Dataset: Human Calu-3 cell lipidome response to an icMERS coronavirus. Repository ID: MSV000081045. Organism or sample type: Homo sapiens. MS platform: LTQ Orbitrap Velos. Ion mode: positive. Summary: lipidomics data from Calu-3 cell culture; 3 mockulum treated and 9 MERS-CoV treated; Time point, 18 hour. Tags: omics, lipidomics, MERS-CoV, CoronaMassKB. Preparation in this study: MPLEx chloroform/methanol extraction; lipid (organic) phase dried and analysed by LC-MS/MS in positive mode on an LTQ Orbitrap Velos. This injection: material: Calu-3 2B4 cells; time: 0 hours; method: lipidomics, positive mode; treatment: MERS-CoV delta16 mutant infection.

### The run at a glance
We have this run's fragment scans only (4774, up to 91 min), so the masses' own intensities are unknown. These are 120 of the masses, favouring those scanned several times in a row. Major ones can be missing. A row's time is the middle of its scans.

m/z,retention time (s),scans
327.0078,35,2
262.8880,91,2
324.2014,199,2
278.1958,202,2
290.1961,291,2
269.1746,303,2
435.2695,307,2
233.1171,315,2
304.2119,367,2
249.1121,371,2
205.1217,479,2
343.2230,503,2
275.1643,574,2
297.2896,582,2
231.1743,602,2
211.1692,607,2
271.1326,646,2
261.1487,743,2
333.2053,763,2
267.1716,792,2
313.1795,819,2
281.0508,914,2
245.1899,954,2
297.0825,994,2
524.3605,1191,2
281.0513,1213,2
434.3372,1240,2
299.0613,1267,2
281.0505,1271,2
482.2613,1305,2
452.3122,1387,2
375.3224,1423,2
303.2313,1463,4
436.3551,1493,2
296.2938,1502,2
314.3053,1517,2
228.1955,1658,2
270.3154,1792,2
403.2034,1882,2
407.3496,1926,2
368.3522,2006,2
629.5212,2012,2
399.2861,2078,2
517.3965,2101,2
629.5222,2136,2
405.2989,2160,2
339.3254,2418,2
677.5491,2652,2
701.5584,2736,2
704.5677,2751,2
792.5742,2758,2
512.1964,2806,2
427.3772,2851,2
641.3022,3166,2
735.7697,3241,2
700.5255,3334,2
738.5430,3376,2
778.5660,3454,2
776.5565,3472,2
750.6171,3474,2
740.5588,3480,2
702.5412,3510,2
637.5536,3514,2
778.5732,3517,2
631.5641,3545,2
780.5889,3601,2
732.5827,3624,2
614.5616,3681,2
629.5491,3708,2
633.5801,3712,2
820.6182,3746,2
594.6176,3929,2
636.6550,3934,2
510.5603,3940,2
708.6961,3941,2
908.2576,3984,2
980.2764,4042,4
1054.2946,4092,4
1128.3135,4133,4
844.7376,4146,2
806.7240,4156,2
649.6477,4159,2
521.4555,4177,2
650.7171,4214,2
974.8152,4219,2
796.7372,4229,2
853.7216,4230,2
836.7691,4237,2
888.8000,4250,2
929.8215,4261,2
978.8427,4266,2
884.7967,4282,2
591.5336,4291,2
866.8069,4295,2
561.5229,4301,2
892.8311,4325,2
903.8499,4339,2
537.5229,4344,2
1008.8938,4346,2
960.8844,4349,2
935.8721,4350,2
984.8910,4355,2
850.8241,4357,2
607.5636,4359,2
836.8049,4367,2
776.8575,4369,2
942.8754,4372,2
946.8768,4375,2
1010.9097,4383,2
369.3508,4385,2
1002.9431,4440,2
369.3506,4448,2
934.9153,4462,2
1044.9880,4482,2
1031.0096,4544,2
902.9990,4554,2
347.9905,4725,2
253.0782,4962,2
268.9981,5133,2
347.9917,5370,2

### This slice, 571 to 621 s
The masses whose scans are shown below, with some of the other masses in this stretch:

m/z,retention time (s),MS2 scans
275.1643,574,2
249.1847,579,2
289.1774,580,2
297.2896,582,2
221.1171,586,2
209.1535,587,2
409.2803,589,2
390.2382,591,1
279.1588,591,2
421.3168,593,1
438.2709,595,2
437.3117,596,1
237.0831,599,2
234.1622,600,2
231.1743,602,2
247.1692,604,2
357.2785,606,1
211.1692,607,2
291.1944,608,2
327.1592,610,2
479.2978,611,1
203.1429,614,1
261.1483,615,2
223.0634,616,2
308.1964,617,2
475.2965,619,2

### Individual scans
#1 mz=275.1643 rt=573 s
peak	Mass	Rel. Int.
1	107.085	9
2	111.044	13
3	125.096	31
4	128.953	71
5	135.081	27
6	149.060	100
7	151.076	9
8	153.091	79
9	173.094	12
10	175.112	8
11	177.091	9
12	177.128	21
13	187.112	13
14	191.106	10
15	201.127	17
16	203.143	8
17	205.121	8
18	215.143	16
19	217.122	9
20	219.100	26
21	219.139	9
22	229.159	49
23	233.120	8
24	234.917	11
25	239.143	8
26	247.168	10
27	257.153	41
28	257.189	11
Ion C17H23O3+, likely [M+H]+ of C17H22O3; structure open.
Annotated peaks: m/z 257.153 C17H21O2+; m/z 247.168 C16H23O2+; m/z 239.143 C17H19O+; m/z 229.159 C16H21O+; m/z 217.122 C14H17O2+; m/z 215.143 C15H19O+; m/z 205.121 C13H17O2+; m/z 203.143 C14H19O+; m/z 201.127 C14H17O+; m/z 191.106 C12H15O2+; m/z 187.112 C13H15O+; m/z 177.128 C12H17O+; m/z 177.091 C11H13O2+; m/z 175.112 C12H15O+; m/z 153.091 C9H13O2+; m/z 151.076 C9H11O2+; m/z 149.060 C9H9O2+; m/z 135.081 C9H11O+; m/z 125.096 C8H13O+; m/z 111.044 C6H7O2+; m/z 107.085 C8H11+

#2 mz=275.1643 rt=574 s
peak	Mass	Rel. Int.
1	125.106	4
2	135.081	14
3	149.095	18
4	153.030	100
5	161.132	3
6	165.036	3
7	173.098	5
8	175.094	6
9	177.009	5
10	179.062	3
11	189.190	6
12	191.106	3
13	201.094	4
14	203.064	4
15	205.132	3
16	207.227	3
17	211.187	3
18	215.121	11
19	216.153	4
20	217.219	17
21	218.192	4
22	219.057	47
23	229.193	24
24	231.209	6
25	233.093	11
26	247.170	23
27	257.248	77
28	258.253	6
The ion is C17H23O3+. A better scan would help confirm this. Much of the strong signal is not assigned to this ion.

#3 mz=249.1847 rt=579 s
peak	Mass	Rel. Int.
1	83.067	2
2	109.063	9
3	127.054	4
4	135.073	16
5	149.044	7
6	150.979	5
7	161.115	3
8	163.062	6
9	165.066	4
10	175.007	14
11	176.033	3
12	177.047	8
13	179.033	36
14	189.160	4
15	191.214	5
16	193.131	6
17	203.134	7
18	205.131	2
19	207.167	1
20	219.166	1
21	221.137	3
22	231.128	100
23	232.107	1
The ion is C16H25O2+. A better scan would help confirm this. Much of the strong signal is not assigned to this ion.

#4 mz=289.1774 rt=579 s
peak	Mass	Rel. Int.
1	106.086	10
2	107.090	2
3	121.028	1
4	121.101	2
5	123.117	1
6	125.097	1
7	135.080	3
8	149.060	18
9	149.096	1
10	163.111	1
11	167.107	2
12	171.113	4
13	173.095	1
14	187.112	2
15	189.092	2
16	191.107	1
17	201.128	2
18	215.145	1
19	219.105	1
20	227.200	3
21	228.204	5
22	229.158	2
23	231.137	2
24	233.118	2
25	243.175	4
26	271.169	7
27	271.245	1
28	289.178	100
Fragments with one fitting formula: 171.113 C8H15N2O2+, 167.107 C10H15O2+, 149.096 C10H13O+, 135.080 C9H11O+, 123.117 C9H15+, 121.101 C9H13+, 106.086 C4H12NO2+.

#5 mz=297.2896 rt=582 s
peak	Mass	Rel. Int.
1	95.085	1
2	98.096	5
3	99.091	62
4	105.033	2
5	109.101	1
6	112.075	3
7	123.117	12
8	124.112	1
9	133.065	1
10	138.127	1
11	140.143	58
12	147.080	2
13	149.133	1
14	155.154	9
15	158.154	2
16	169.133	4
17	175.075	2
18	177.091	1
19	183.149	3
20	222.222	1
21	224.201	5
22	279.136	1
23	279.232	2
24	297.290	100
Ion C18H37N2O+, likely [M+H]+ of C18H36N2O; structure open.
Ranked candidates for C18H36N2O [M+H]+: N-(2,2,6,6-tetramethylpiperidin-4-yl)nonanamide, CCCCCCCCC(=O)NC1CC(C)(C)NC(C)(C)C1 (0.16); CC1(C)CC(OC2CC(C)(C)NC(C)(C)C2)CC(C)(C)N1 (0.14); CC1(C)CCCC(C)(C)N1N1C(C)(C)CC(O)CC1(C)C (0.10); something else (0.60)
Annotated peaks: m/z 297.290 C18H37N2O+ (precursor); m/z 224.201 C14H26NO+; m/z 183.149 C10H19N2O+; m/z 169.133 C9H17N2O+; m/z 155.154 C9H19N2+; m/z 140.143 C9H18N+; m/z 123.117 C9H15+; m/z 112.075 C6H10NO+; m/z 99.091 C5H11N2+; m/z 98.096 C6H12N+

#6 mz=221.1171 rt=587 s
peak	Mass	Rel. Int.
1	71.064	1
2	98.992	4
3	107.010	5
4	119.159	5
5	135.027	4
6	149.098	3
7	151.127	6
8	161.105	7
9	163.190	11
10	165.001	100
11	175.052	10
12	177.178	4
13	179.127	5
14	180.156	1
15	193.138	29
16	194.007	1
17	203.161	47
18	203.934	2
The ion is C13H17O3+. A better scan would help confirm this. Much of the strong signal is not assigned to this ion.

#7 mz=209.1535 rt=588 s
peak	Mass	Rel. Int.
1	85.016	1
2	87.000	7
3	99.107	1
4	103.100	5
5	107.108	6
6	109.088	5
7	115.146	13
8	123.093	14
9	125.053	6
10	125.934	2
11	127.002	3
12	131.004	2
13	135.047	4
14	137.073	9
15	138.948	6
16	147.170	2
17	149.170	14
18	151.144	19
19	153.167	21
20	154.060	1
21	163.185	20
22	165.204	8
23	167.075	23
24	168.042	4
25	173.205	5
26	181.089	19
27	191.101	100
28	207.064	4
The ion is C13H21O2+. A better scan would help confirm this. Much of the strong signal is not assigned to this ion.

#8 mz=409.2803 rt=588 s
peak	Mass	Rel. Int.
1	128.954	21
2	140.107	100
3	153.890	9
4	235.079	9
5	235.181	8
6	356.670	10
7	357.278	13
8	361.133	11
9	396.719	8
Ion formula probably C21H37N4O4+.
Annotated peaks: m/z 140.107 C8H14NO+

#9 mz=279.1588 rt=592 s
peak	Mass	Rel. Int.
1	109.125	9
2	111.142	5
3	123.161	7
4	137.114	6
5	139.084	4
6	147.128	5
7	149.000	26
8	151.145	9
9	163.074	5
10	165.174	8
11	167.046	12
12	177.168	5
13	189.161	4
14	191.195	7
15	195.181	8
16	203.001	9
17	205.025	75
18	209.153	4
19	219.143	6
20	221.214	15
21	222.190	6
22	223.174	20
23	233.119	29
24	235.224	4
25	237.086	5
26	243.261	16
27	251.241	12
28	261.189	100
The ion is C16H23O4+. A better scan would help confirm this. Much of the strong signal is not assigned to this ion.

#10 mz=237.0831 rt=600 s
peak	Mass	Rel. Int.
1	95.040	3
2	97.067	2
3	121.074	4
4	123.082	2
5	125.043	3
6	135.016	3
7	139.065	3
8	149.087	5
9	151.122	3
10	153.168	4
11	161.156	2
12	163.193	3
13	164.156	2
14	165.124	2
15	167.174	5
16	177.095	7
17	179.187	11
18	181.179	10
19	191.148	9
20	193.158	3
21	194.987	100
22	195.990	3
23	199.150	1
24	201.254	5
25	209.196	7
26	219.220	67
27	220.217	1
Likely inorganic or metal-containing ion. A better scan would help confirm this.

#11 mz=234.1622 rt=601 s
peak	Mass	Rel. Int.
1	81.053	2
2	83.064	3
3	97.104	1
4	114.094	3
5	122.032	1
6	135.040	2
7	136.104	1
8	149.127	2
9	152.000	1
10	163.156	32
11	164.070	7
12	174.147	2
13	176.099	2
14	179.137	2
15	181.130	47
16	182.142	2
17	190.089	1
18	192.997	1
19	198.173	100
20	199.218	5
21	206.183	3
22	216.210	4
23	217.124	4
Ion formula probably C12H25ClNO+. A better scan would help confirm this. Much of the strong signal is not assigned to this ion.

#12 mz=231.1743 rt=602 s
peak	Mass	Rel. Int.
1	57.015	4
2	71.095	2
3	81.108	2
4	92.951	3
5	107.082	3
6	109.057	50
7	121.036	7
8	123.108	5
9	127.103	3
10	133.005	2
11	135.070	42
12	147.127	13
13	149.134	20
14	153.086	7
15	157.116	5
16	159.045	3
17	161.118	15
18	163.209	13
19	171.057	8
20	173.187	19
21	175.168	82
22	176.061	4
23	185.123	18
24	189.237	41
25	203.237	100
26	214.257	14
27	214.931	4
The ion is C16H23O+. A better scan would help confirm this. Much of the strong signal is not assigned to this ion.

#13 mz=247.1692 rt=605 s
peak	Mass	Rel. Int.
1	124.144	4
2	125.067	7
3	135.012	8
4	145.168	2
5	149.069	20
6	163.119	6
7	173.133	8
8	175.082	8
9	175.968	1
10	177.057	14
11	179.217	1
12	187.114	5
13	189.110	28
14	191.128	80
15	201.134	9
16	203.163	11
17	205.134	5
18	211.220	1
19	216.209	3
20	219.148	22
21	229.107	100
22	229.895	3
The ion is C16H23O2+. A better scan would help confirm this. Much of the strong signal is not assigned to this ion.

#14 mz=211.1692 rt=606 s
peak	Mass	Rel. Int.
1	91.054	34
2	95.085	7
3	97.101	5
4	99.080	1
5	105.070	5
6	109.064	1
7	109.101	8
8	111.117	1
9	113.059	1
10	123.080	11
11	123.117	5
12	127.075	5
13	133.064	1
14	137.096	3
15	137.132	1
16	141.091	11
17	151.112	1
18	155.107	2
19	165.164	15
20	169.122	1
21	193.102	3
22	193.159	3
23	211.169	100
Ion C13H23O2+, likely [M+H]+ of C13H22O2; structure open.
Ranked candidates for C13H22O2 [M+H]+: 2-heptyl-3,4-dimethyl-2H-furan-5-one, CCCCCCCC1OC(=O)C(C)=C1C (0.18); 5-methyl-3-(5-methylheptyl)furan-2(5H)-one, CCC(C)CCCCC1=CC(C)OC1=O (0.07); something else (0.75)
Annotated peaks: m/z 211.169 C13H23O2+ (precursor); m/z 193.159 C13H21O+; m/z 165.164 C12H21+; m/z 155.107 C9H15O2+; m/z 141.091 C8H13O2+; m/z 137.096 C9H13O+; m/z 127.075 C7H11O2+; m/z 123.117 C9H15+; m/z 123.080 C8H11O+; m/z 109.101 C8H13+; m/z 105.070 C8H9+; m/z 97.101 C7H13+; m/z 95.085 C7H11+; m/z 91.054 C7H7+

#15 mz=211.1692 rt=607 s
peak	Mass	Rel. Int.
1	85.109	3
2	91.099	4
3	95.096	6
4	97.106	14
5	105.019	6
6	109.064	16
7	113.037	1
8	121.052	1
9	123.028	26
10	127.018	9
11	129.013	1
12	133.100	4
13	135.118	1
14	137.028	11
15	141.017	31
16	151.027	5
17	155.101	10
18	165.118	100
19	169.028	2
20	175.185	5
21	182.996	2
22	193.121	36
The ion is C13H23O2+. A better scan would help confirm this. Much of the strong signal is not assigned to this ion.

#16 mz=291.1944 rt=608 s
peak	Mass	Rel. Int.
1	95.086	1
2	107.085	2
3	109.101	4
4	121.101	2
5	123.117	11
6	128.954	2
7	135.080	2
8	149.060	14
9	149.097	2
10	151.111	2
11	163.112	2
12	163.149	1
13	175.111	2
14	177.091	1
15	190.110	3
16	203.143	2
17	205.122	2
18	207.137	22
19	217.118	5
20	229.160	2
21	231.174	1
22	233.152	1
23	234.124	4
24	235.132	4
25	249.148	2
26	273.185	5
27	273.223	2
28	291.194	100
Neutral losses: H2O to 273.185, C3H6 to 249.148, C4H8 to 235.132. Fragments with one fitting formula: 163.112 C11H15O+, 151.111 C10H15O+, 135.080 C9H11O+, 123.117 C9H15+, 121.101 C9H13+, 109.101 C8H13+, 107.085 C8H11+, 95.086 C7H11+.

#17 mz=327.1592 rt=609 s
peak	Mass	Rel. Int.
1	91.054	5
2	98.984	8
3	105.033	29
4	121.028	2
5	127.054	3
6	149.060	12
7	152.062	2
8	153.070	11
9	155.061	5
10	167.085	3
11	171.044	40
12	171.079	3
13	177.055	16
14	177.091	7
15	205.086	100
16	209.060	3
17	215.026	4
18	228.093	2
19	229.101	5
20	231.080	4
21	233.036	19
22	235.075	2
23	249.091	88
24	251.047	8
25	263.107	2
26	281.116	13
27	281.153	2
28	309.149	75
The ion is C20H23O4+.
Annotated peaks: m/z 309.149 C20H21O3+; m/z 281.116 C18H17O3+; m/z 249.091 C17H13O2+; m/z 229.101 C18H13+; m/z 205.086 C12H13O3+; m/z 177.091 C11H13O2+; m/z 177.055 C10H9O3+; m/z 171.044 C11H7O2+; m/z 153.070 C12H9+; m/z 149.060 C9H9O2+; m/z 105.033 C7H5O+; m/z 91.054 C7H7+

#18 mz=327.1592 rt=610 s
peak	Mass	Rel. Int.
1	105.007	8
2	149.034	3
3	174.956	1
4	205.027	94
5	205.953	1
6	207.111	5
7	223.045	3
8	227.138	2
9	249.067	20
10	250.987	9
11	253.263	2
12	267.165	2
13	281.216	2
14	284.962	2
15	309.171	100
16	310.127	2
The ion is C20H23O4+. A better scan would help confirm this. Much of the strong signal is not assigned to this ion.

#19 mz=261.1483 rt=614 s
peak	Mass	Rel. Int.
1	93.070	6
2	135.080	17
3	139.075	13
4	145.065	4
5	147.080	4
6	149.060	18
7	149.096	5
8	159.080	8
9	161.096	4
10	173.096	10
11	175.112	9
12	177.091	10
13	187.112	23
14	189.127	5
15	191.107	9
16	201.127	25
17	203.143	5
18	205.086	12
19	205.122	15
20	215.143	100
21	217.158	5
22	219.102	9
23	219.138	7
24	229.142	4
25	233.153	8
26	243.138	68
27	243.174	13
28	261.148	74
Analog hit: parthenolide | C=C1C(=O)OC2C1CCC(C)=CCCC1(C)OC21 | [M+H-H2O]+ | delta +30.0106 | +CH2O. 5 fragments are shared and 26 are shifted. Ion formula C16H21O3+. Treat the relationship as a lead only.
Annotated peaks: m/z 261.148 C16H21O3+ (precursor); m/z 243.138 C16H19O2+; m/z 233.153 C15H21O2+; m/z 219.138 C14H19O2+; m/z 219.102 C13H15O3+; m/z 217.158 C15H21O+; m/z 215.143 C15H19O+; m/z 205.122 C13H17O2+; m/z 205.086 C12H13O3+; m/z 203.143 C14H19O+; m/z 201.127 C14H17O+; m/z 191.107 C12H15O2+; m/z 189.127 C13H17O+; m/z 187.112 C13H15O+; m/z 177.091 C11H13O2+; m/z 175.112 C12H15O+; m/z 173.096 C12H13O+; m/z 161.096 C11H13O+; m/z 159.080 C11H11O+; m/z 149.096 C10H13O+; m/z 149.060 C9H9O2+; m/z 147.080 C10H11O+; m/z 135.080 C9H11O+; m/z 93.070 C7H9+

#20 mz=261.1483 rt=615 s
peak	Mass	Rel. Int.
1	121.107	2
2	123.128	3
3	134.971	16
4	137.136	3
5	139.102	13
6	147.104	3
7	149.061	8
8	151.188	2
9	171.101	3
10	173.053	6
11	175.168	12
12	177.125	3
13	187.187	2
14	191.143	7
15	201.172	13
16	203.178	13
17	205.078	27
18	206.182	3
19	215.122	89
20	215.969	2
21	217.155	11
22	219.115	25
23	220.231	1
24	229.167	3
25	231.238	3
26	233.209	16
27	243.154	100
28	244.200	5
The ion is C16H21O3+. A better scan would help confirm this. Much of the strong signal is not assigned to this ion.

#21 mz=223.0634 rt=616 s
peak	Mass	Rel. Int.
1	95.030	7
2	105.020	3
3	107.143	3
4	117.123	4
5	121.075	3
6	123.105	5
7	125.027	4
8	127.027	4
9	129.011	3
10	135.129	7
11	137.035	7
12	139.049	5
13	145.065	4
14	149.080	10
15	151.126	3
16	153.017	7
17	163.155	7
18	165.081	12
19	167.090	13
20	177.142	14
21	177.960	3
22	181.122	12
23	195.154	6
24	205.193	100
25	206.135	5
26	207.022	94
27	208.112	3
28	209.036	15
Likely siloxane background ion. A better scan would help confirm this.

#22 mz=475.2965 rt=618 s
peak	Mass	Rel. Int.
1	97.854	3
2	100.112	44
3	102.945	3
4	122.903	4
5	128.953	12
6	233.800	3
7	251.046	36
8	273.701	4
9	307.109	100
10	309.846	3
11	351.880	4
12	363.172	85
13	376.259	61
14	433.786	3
Tentatively bis(2,4-ditert-butylphenyl) hydrogen phosphate, CC(C)(C)c1ccc(OP(=O)(O)Oc2ccc(C(C)(C)C)cc2C(C)(C)C)c(C(C)(C)C)c1 (C28H43O4P, [M+H]+). A better scan would help confirm this.
Ranked candidates for C28H43O4P [M+H]+: bis(2,4-ditert-butylphenyl) hydrogen phosphate, CC(C)(C)c1ccc(OP(=O)(O)Oc2ccc(C(C)(C)C)cc2C(C)(C)C)c(C(C)(C)C)c1 (0.63); something else (0.37)
Annotated peaks: m/z 363.172 C20H28O4P+; m/z 307.109 C16H20O4P+; m/z 251.046 C12H12O4P+

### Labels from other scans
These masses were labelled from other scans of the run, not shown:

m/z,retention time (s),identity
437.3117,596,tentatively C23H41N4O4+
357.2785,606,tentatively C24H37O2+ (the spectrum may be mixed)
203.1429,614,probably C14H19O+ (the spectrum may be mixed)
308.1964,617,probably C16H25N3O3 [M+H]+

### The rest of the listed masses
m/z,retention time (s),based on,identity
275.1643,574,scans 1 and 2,probably C17H22O3 [M+H]+
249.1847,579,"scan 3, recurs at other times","probably C16H25O2+ (the spectrum may be mixed) (perhaps background, or a peak's tail)"
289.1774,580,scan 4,unlabelled
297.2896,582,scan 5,probably C18H36N2O [M+H]+
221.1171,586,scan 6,probably C13H17O3+ (the spectrum may be mixed)
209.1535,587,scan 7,probably C13H21O2+ (the spectrum may be mixed)
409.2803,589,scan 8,tentatively C21H37N4O4+
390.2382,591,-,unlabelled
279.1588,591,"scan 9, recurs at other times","probably C16H23O4+ (the spectrum may be mixed) (perhaps background, or a peak's tail)"
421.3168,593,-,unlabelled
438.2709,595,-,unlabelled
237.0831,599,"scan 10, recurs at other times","probably an inorganic or metal-containing ion (perhaps background, or a peak's tail)"
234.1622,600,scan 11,tentatively C12H25ClNO+ (the spectrum may be mixed)
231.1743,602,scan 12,probably C16H23O+ (the spectrum may be mixed)
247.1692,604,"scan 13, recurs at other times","probably C16H23O2+ (the spectrum may be mixed) (perhaps background, or a peak's tail)"
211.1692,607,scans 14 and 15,probably C13H22O2 [M+H]+
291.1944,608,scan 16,unlabelled
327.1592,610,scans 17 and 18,C20H23O4+
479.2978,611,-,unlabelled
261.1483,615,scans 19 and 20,C16H21O3+
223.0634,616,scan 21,probably a siloxane background ion
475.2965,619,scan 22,"tentatively bis(2,4-ditert-butylphenyl) hydrogen phosphate, C28H43O4P [M+H]+, usually a lab contaminant"